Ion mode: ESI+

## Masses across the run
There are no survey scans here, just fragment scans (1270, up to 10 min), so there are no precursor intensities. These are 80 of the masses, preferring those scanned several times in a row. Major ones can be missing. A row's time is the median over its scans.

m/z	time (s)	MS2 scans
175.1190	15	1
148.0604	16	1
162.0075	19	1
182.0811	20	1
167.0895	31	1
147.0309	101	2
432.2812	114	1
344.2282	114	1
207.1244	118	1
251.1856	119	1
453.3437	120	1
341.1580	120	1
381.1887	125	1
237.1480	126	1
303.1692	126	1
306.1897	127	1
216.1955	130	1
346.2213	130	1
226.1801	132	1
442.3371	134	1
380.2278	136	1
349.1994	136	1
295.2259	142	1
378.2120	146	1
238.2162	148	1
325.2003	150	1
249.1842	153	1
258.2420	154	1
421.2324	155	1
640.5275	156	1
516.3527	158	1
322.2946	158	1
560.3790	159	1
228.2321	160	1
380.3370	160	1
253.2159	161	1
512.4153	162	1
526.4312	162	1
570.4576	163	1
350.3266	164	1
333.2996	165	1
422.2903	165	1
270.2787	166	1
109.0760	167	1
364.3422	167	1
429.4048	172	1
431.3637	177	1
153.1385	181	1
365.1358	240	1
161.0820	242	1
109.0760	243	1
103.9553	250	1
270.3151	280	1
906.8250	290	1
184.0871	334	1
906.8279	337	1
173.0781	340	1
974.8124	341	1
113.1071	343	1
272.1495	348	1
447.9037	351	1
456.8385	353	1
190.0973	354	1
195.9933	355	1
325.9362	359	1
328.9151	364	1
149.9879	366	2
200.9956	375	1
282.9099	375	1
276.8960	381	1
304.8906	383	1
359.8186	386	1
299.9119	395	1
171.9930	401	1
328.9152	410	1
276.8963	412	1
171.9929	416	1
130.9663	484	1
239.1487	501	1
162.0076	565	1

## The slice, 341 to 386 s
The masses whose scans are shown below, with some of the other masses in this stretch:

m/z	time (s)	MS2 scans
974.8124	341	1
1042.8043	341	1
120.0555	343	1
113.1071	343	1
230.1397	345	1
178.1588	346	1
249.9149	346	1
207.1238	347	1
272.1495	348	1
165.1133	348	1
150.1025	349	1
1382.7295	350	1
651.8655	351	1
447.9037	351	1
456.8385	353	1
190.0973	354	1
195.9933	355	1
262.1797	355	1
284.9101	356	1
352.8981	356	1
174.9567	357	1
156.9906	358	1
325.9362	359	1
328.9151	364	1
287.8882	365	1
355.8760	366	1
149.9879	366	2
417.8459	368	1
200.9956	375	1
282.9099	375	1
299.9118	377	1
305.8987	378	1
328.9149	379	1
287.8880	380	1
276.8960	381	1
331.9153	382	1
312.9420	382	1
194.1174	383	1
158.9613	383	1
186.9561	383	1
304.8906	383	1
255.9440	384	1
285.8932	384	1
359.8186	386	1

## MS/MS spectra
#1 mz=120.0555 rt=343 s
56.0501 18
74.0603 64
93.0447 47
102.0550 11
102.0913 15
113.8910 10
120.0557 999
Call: C6H6N3+; most likely C6H5N3 as [M+H]+. No structure assigned.

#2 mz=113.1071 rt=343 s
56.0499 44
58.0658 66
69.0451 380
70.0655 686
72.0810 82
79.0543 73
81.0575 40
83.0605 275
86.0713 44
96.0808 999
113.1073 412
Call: C6H13N2+; most likely C6H12N2 as [M+H]+. No structure assigned.
Ranked candidates for C6H12N2 [M+H]+:
2,4,5-trimethyl-2,3-dihydro-1H-imidazole, CC1=C(C)NC(C)N1 (0.06)
5,6-dimethyl-1,2,3,6-tetrahydropyrazine, CC1=NCCNC1C (0.06)
not listed (0.88)
Peak assignments:
m/z 56.0499 C3H6N+ (C3H7N lost)
m/z 58.0658 C3H8N+ (C3H5N lost)
m/z 69.0451 C3H5N2+ (C3H8 lost)
m/z 70.0655 C4H8N+ (C2H5N lost)
m/z 72.0810 C4H10N+ (C2H3N lost)
m/z 83.0605 C4H7N2+ (C2H6 lost)
m/z 96.0808 C6H10N+ (NH3 lost)
m/z 113.1073 precursor

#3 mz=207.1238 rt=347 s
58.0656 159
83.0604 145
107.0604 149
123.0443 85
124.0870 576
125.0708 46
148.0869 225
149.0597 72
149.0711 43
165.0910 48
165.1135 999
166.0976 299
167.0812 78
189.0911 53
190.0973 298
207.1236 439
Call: Ion formula C10H15N4O+; adduct and structure open.
Peak assignments:
m/z 58.0656 C3H8N+ (C7H7N3O lost)
m/z 83.0604 C4H7N2+ (C6H8N2O lost)
m/z 107.0604 C6H7N2+ (C4H8N2O lost)
m/z 124.0870 C6H10N3+ (C4H5NO lost)
m/z 125.0708 C6H9N2O+ (C4H6N2 lost)
m/z 148.0869 C8H10N3+ (C2H5NO lost)
m/z 149.0711 C8H9N2O+ (C2H6N2 lost)
m/z 165.1135 C8H13N4+ (C2H2O lost)
m/z 166.0976 C8H12N3O+ (C2H3N lost)
m/z 190.0973 C10H12N3O+ (NH3 lost)
m/z 207.1236 precursor

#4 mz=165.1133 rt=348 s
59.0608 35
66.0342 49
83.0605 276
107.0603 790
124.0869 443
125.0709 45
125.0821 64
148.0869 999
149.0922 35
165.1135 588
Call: Ion formula C8H13N4+; adduct and structure open.
Peak assignments:
m/z 66.0342 C4H4N+ (C4H9N3 lost)
m/z 83.0605 C4H7N2+ (C4H6N2 lost)
m/z 107.0603 C6H7N2+ (C2H6N2 lost)
m/z 124.0869 C6H10N3+ (C2H3N lost)
m/z 125.0821 C5H9N4+ (C3H4 lost)
m/z 148.0869 C8H10N3+ (NH3 lost)
m/z 165.1135 precursor

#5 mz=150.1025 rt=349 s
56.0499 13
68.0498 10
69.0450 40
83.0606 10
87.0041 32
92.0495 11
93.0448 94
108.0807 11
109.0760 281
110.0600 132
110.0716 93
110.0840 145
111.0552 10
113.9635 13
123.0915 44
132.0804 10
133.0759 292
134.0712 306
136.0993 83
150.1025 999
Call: Ion formula C8H12N3+; adduct and structure open.
Peak assignments:
m/z 56.0499 C3H6N+ (C5H6N2 lost)
m/z 69.0450 C3H5N2+ (C5H7N lost)
m/z 93.0448 C5H5N2+ (C3H7N lost)
m/z 109.0760 C6H9N2+ (C2H3N lost)
m/z 110.0716 C5H8N3+ (C3H4 lost)
m/z 123.0915 C7H11N2+ (HCN lost)
m/z 133.0759 C8H9N2+ (NH3 lost)
m/z 134.0712 C7H8N3+ (CH4 lost)
m/z 150.1025 precursor

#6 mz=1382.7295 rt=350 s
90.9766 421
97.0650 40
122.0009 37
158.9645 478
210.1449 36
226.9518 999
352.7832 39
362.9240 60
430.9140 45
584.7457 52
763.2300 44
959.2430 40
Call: Reads as salt cluster ion.

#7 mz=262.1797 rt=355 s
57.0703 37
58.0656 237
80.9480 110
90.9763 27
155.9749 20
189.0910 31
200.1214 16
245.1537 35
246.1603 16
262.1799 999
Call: Ion formula C16H24NO2+; adduct and structure open.
Peak assignments:
m/z 57.0703 C4H9+
m/z 58.0656 C3H8N+
m/z 189.0910 C12H13O2+ (C4H11N lost)
m/z 245.1537 C16H21O2+ (NH3 lost)
m/z 262.1799 precursor

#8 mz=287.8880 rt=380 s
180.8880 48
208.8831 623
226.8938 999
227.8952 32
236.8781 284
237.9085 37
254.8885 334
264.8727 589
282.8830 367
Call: Reads as inorganic or metal-containing ion.

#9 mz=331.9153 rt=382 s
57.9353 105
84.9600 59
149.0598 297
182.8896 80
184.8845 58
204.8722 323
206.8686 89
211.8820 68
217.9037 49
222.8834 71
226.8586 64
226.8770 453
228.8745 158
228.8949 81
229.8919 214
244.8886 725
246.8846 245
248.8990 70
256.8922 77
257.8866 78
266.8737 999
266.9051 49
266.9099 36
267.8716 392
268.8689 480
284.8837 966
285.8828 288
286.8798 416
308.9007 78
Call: Reads as inorganic or metal-containing ion.

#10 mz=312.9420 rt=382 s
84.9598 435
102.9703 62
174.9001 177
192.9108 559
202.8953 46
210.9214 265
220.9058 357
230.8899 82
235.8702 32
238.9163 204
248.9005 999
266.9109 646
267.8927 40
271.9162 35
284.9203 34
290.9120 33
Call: Reads as inorganic or metal-containing ion.

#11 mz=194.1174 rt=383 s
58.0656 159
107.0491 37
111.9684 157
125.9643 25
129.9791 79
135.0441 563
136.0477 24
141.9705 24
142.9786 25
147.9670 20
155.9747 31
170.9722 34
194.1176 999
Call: Best ion formula, uncertain: C11H16NO2+. Possibly formed in the source.
Peak assignments:
m/z 58.0656 C3H8N+ (C8H8O2 lost)
m/z 107.0491 C7H7O+ (C4H9NO lost)
m/z 135.0441 C8H7O2+ (C3H9N lost)
m/z 194.1176 precursor

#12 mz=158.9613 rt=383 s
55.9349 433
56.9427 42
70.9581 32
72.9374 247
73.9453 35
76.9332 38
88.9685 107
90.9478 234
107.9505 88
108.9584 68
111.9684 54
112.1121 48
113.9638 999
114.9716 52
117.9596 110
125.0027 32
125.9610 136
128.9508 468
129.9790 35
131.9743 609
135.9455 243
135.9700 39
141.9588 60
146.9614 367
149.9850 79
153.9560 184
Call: Reads as salt cluster ion.

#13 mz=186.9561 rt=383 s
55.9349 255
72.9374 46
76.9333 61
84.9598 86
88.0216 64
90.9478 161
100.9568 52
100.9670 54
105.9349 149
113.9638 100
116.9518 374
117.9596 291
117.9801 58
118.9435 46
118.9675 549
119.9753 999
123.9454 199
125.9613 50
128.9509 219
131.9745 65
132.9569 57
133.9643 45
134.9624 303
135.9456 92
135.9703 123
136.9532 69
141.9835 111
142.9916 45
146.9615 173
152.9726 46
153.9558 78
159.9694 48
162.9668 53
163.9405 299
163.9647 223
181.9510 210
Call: Reads as inorganic or metal-containing ion.

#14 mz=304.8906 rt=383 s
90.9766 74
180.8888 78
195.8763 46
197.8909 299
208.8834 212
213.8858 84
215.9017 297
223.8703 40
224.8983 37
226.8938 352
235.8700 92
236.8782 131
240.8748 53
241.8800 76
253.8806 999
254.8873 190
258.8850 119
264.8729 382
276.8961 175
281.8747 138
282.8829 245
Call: Reads as inorganic or metal-containing ion.

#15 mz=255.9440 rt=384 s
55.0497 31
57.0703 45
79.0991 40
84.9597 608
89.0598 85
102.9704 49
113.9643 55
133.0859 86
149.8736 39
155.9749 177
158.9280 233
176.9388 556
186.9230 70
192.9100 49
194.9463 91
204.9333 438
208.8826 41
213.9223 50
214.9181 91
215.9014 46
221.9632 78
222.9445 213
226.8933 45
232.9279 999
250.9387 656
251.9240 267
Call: Reads as inorganic or metal-containing ion.

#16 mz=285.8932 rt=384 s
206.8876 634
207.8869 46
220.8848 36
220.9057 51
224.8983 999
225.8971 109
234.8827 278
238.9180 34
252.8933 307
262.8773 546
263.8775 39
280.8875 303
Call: Reads as inorganic or metal-containing ion.

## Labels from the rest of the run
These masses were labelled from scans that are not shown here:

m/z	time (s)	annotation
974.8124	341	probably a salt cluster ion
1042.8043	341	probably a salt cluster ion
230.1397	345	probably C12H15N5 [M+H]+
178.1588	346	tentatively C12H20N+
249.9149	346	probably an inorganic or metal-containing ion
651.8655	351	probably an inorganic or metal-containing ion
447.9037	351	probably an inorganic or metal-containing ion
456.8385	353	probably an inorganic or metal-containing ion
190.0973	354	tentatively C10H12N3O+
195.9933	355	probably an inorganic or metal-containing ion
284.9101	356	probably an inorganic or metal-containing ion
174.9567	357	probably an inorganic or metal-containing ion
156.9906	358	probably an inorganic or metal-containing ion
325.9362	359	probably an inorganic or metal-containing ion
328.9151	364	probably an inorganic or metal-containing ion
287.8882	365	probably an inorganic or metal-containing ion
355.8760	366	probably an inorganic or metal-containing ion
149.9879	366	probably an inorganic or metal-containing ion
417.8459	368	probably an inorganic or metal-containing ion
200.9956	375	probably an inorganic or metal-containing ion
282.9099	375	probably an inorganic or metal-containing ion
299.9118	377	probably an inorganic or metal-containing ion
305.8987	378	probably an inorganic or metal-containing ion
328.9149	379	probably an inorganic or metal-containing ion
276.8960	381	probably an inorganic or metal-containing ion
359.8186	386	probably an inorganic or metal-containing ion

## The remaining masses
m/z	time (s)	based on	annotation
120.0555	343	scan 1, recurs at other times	probably C6H5N3 [M+H]+ (perhaps background, or a peak's tail)
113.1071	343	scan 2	probably C6H12N2 [M+H]+
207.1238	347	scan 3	C10H15N4O+
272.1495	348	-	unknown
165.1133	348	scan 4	C8H13N4+
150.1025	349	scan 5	C8H12N3+
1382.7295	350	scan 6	probably a salt cluster ion
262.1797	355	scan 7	C16H24NO2+
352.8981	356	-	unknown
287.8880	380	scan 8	probably an inorganic or metal-containing ion
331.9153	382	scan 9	probably an inorganic or metal-containing ion
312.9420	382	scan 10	probably an inorganic or metal-containing ion
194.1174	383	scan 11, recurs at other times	tentatively C11H16NO2+ (perhaps background, or a peak's tail)
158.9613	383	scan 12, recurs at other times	probably a salt cluster ion (perhaps background, or a peak's tail)
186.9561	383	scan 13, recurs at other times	probably an inorganic or metal-containing ion (perhaps background, or a peak's tail)
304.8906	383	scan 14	probably an inorganic or metal-containing ion
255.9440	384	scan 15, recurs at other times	probably an inorganic or metal-containing ion (perhaps background, or a peak's tail)
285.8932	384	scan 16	probably an inorganic or metal-containing ion